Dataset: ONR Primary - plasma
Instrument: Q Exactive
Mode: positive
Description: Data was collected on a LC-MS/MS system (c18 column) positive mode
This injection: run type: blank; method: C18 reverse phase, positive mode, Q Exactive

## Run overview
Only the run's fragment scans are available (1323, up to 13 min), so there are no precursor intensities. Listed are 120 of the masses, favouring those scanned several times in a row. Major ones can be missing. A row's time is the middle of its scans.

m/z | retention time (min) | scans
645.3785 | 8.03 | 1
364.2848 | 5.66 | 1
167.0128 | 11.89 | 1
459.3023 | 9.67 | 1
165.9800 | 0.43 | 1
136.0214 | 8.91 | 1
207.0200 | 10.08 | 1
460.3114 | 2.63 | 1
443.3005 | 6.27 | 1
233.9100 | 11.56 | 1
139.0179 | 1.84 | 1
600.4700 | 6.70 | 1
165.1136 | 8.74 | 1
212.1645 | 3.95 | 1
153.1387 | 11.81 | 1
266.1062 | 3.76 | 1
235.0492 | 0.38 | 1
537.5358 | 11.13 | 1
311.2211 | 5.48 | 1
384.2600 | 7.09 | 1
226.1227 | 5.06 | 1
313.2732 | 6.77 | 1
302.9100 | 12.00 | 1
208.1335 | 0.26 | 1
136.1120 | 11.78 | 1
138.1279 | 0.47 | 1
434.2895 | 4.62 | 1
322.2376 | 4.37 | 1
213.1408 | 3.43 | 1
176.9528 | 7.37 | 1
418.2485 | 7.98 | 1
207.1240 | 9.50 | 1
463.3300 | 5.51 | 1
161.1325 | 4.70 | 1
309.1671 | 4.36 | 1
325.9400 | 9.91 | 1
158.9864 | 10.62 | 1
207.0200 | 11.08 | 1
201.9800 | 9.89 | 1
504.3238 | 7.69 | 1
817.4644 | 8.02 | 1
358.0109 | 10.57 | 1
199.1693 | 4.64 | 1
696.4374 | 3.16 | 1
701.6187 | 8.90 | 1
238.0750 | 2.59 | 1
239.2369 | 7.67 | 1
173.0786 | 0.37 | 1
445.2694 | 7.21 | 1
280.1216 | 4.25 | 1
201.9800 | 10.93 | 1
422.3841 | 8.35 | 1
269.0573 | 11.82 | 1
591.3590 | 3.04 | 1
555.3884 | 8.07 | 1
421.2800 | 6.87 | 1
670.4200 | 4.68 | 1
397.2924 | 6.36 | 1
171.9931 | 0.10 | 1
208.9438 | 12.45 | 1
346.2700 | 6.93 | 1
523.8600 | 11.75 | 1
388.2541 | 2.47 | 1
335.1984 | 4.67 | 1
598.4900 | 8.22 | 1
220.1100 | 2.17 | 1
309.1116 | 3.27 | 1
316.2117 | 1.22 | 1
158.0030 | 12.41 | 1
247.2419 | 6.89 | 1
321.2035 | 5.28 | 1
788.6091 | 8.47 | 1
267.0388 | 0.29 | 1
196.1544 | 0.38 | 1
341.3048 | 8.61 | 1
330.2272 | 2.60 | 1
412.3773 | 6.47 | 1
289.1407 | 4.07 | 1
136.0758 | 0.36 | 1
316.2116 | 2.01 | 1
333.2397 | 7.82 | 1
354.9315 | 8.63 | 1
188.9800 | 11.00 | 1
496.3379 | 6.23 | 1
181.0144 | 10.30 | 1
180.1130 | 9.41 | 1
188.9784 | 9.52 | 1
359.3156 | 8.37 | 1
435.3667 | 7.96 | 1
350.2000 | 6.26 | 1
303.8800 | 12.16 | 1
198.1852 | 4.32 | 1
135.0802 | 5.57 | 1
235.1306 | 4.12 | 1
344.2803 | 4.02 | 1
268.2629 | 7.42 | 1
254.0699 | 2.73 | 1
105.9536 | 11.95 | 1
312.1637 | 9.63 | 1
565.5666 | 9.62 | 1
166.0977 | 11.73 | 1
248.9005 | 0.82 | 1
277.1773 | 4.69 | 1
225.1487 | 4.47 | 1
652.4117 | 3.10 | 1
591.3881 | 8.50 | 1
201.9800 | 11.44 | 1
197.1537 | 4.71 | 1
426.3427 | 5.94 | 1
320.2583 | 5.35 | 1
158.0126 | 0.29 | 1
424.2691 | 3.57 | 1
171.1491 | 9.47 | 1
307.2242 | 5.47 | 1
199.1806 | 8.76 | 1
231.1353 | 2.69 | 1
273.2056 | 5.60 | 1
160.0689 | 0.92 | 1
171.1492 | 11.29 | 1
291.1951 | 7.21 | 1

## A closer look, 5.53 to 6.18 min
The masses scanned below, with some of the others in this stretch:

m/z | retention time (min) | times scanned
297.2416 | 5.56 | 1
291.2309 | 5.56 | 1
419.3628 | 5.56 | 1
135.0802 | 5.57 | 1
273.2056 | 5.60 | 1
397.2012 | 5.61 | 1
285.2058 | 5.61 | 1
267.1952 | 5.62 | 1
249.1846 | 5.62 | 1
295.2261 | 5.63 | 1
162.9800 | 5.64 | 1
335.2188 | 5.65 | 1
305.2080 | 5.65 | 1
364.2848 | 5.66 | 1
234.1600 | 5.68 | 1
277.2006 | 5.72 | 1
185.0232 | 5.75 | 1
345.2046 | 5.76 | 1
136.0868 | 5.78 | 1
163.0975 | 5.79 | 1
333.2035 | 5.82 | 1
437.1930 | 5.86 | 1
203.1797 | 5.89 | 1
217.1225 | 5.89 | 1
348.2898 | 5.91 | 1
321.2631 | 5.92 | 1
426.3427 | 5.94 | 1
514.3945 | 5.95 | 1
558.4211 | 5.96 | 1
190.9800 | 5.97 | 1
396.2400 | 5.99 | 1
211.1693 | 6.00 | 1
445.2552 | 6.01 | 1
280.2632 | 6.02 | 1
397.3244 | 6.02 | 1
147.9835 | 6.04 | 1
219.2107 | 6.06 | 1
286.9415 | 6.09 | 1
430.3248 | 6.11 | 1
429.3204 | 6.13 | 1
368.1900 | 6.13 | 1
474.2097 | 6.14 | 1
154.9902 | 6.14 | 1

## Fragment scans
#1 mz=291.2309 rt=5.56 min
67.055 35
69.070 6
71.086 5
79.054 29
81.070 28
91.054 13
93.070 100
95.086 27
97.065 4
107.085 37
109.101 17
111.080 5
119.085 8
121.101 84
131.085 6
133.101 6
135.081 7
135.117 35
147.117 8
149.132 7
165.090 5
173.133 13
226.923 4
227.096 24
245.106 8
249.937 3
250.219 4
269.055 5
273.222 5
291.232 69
The ion is C19H31O2+. (p = 1.00).
Peak assignments: m/z 291.232 C19H31O2+ precursor; m/z 273.222 C19H29O+; m/z 173.133 C13H17+; m/z 165.090 C10H13O2+; m/z 149.132 C11H17+; m/z 147.117 C11H15+; m/z 135.117 C10H15+; m/z 135.081 C9H11O+; m/z 133.101 C10H13+; m/z 131.085 C10H11+; m/z 121.101 C9H13+; m/z 119.085 C9H11+; m/z 111.080 C7H11O+; m/z 109.101 C8H13+; m/z 107.085 C8H11+; m/z 95.086 C7H11+; m/z 93.070 C7H9+; m/z 91.054 C7H7+; m/z 81.070 C6H9+; m/z 79.054 C6H7+; m/z 71.086 C5H11+; m/z 69.070 C5H9+; m/z 67.055 C5H7+

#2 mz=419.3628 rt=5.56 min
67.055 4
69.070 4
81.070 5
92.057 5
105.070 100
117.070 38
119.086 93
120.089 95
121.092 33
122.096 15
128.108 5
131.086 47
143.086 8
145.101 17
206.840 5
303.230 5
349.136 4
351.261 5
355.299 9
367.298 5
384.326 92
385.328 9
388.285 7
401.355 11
Ion formula probably C26H47N2O2+. (p = 0.82).
Peak assignments: m/z 401.355 C26H45N2O+; m/z 384.326 C26H42NO+; m/z 355.299 C25H39O+; m/z 145.101 C11H13+; m/z 143.086 C11H11+; m/z 131.086 C10H11+; m/z 128.108 C7H14NO+; m/z 119.086 C9H11+; m/z 117.070 C9H9+; m/z 105.070 C8H9+; m/z 81.070 C6H9+; m/z 69.070 C5H9+; m/z 67.055 C5H7+
Candidates for C26H46N2O2 [M+H]+, with the chance of each: 0.15 CC(CCC(=O)NCCN)C1CCC2C3CCC4CC(O)CCC4(C)C3CCC12C; 0.03 CC(CCC(=O)NCCN)C1CCC2C3C(O)CC4CCCCC4(C)C3CCC12C (in silico); 0.82 other

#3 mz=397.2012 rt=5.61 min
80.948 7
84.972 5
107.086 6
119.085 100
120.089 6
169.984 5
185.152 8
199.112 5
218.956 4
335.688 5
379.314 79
Small ions: 119.085 C9H11+, 107.086 C8H11+. No formula scored well. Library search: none.

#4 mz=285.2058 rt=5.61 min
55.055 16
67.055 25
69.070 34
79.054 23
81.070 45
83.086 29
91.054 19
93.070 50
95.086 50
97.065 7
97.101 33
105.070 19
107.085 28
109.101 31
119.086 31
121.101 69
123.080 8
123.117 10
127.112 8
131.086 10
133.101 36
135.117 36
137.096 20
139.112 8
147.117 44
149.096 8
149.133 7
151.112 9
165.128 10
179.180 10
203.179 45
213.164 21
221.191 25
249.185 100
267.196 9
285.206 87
The ion is C16H29O4+. (p = 1.00).
Peak assignments: m/z 285.206 C16H29O4+ precursor; m/z 267.196 C16H27O3+; m/z 249.185 C16H25O2+; m/z 221.191 C15H25O+; m/z 213.164 C16H21+; m/z 203.179 C15H23+; m/z 179.180 C13H23+; m/z 165.128 C11H17O+; m/z 151.112 C10H15O+; m/z 149.133 C11H17+; m/z 149.096 C10H13O+; m/z 147.117 C11H15+; m/z 139.112 C9H15O+; m/z 137.096 C9H13O+; m/z 135.117 C10H15+; m/z 133.101 C10H13+; m/z 131.086 C10H11+; m/z 127.112 C8H15O+; m/z 123.117 C9H15+; m/z 123.080 C8H11O+; m/z 121.101 C9H13+; m/z 119.086 C9H11+; m/z 109.101 C8H13+; m/z 107.085 C8H11+; m/z 105.070 C8H9+; m/z 97.101 C7H13+; m/z 97.065 C6H9O+; m/z 95.086 C7H11+; m/z 93.070 C7H9+; m/z 91.054 C7H7+; m/z 83.086 C6H11+; m/z 81.070 C6H9+; m/z 79.054 C6H7+; m/z 69.070 C5H9+; m/z 67.055 C5H7+; m/z 55.055 C4H7+

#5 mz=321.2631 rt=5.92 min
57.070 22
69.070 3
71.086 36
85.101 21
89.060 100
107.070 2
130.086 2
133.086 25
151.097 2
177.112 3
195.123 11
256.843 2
Likely formula C17H36O5 ([M+H]+, ion C17H37O5+). (p = 0.99).
Peak assignments: m/z 195.123 C8H19O5+; m/z 85.101 C6H13+; m/z 71.086 C5H11+; m/z 57.070 C4H9+

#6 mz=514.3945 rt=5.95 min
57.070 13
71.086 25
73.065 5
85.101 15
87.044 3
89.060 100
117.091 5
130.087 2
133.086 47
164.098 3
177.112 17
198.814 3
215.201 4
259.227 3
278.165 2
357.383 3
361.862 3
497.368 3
Likely formula C25H52O9 ([M+NH4]+, ion C25H56NO9+). (p = 0.96). Likely class: Organooxygen compounds.
Peak assignments: m/z 215.201 C13H27O2+; m/z 177.112 C8H17O4+; m/z 133.086 C6H13O3+; m/z 117.091 C6H13O2+; m/z 89.060 C4H9O2+; m/z 85.101 C6H13+; m/z 73.065 C4H9O+; m/z 71.086 C5H11+; m/z 57.070 C4H9+
Candidates for C25H52O9 [M+NH4]+, with the chance of each: 0.46 CCCCCCCCCOCCOCCOCCOCCOCCOCCOCCOCCO; 0.03 CC(C)CCCCCCOCCOCCOCCOCCOCCOCCOCCOCCO (in silico); 0.51 other

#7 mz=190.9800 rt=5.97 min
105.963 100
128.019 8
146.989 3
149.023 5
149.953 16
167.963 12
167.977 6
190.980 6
Likely inorganic or metal-containing ion. (p = 0.80)

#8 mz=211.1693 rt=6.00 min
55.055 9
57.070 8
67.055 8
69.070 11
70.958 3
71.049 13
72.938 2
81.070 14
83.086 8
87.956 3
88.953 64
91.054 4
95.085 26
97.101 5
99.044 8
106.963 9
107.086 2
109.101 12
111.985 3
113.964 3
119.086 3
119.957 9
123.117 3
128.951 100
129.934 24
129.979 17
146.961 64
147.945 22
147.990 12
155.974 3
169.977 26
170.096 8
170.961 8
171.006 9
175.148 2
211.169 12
Ion formula probably C13H23O2+. Much of the strong signal is not assigned to this ion.

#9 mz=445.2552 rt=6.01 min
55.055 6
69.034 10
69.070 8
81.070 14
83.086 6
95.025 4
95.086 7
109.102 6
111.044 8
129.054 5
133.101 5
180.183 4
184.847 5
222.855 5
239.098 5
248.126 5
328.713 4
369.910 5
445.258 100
Ion formula probably C24H38NaO6+. Another ion of the same compound would help confirm this. (p = 0.80).
Peak assignments: m/z 445.258 C24H38NaO6+ precursor; m/z 133.101 C10H13+; m/z 129.054 C6H9O3+; m/z 111.044 C6H7O2+; m/z 109.102 C8H13+; m/z 95.086 C7H11+; m/z 83.086 C6H11+; m/z 81.070 C6H9+; m/z 69.070 C5H9+; m/z 69.034 C4H5O+; m/z 55.055 C4H7+

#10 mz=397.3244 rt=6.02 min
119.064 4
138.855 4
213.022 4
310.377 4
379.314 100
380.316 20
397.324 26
Losses from the precursor: H2O to 379.314. Formula candidates: C23H45N2OS+ 0.31. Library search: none.

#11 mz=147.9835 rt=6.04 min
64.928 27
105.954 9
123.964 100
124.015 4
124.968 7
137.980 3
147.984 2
Likely inorganic or metal-containing ion. (p = 0.80)

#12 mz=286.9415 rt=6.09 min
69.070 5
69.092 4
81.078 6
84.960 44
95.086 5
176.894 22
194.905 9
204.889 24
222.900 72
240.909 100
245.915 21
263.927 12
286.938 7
Likely inorganic or metal-containing ion. (p = 0.80)

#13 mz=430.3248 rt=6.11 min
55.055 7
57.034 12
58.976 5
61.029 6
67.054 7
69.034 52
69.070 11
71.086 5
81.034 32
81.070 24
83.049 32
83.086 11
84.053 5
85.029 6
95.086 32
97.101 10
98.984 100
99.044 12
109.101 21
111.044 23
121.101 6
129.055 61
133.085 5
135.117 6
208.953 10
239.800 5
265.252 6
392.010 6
The ion is C24H45O6+. The selected precursor is its M+1 isotope peak. (p = 0.91)

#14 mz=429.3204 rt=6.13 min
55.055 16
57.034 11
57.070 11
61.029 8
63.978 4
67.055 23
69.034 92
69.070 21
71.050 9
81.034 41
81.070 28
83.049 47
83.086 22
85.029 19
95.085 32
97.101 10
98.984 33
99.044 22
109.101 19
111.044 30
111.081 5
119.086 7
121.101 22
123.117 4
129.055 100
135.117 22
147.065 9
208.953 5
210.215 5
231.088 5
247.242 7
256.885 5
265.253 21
Tentatively Sorbitan monooleate, CCCCCCCCC=CCCCCCCCC(=O)OCC(O)C1OCC(O)C1O or a related isomer (C24H44O6, [M+H]+). (p = 0.52). Likely class: Fatty Acyls.
Peak assignments: m/z 265.253 C18H33O+; m/z 247.242 C18H31+; m/z 147.065 C6H11O4+; m/z 135.117 C10H15+; m/z 129.055 C6H9O3+; m/z 123.117 C9H15+; m/z 121.101 C9H13+; m/z 119.086 C9H11+; m/z 111.081 C7H11O+; m/z 111.044 C6H7O2+; m/z 109.101 C8H13+; m/z 99.044 C5H7O2+; m/z 97.101 C7H13+; m/z 95.085 C7H11+; m/z 85.029 C4H5O2+; m/z 83.086 C6H11+; m/z 83.049 C5H7O+; m/z 81.070 C6H9+; m/z 81.034 C5H5O+; m/z 71.050 C4H7O+; m/z 69.070 C5H9+; m/z 69.034 C4H5O+; m/z 67.055 C5H7+; m/z 61.029 C2H5O2+; m/z 57.070 C4H9+; m/z 57.034 C3H5O+; m/z 55.055 C4H7+
Candidates for C24H44O6 [M+H]+, with the chance of each: 0.38 Sorbitan monooleate, CCCCCCCCC=CCCCCCCCC(=O)OCC(O)C1OCC(O)C1O; 0.05 CCCCCCCCC=CCCCCCCCC(=O)OC(CO)C1OCC(O)C1O; 0.57 other

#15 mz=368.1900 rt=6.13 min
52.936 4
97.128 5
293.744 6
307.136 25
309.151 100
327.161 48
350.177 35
Formula candidates: C19H30NO4S+ 0.53. The first would be C19H29NO4S as [M+H]+. Assuming C19H30NO4S+: assigned product ions: 350.177 C19H28NO3S+, 327.161 C17H27O4S+, 309.151 C17H25O3S+, 307.136 C17H23O3S+. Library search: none.

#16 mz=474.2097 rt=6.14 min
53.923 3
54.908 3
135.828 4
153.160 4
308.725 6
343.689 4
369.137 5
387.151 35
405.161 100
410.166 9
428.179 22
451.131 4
Formula candidates: C18H37NO11P+ 0.09. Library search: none.

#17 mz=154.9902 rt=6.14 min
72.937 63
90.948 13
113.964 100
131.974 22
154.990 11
Likely inorganic or metal-containing ion. (p = 0.80)

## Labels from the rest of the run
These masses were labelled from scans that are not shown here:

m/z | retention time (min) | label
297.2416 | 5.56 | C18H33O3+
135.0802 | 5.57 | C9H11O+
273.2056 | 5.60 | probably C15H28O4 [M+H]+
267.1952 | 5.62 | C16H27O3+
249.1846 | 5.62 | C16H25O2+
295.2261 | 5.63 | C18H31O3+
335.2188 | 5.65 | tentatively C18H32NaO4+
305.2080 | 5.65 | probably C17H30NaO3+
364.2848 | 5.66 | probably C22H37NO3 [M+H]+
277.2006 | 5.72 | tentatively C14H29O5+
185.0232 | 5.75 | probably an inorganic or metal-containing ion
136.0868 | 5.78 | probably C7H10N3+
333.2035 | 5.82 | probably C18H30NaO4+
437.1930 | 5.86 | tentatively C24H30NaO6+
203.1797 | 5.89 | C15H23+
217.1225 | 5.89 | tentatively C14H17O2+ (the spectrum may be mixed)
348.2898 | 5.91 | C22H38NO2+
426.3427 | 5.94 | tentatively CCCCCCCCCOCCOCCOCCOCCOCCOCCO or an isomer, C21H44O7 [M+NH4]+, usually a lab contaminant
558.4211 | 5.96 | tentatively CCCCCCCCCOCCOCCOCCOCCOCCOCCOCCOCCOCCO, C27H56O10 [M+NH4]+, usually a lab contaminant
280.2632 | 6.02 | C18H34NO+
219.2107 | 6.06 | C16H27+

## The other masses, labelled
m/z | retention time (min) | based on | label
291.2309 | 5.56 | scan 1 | C19H31O2+
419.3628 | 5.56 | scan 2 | tentatively C26H47N2O2+
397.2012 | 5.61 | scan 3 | unlabelled
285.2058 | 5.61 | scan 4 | C16H29O4+
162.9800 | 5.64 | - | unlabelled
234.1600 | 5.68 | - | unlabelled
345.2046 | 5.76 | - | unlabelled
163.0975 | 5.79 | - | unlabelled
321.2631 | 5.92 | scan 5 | probably C17H36O5 [M+H]+
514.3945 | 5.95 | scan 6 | probably C25H52O9 [M+NH4]+
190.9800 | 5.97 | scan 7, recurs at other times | probably an inorganic or metal-containing ion (perhaps background, or a peak's tail)
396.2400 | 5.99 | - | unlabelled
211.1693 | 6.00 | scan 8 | tentatively C13H23O2+ (the spectrum may be mixed)
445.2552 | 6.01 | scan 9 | tentatively C24H38NaO6+
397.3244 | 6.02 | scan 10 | unlabelled
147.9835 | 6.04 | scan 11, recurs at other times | probably an inorganic or metal-containing ion (perhaps background, or a peak's tail)
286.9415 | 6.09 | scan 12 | probably an inorganic or metal-containing ion
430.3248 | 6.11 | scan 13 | perhaps an isotope peak of C24H45O6+
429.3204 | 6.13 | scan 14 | tentatively Sorbitan monooleate or an isomer, C24H44O6 [M+H]+, usually a lab contaminant
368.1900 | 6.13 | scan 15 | unlabelled
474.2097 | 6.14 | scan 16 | unlabelled
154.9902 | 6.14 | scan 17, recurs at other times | probably an inorganic or metal-containing ion (perhaps background, or a peak's tail)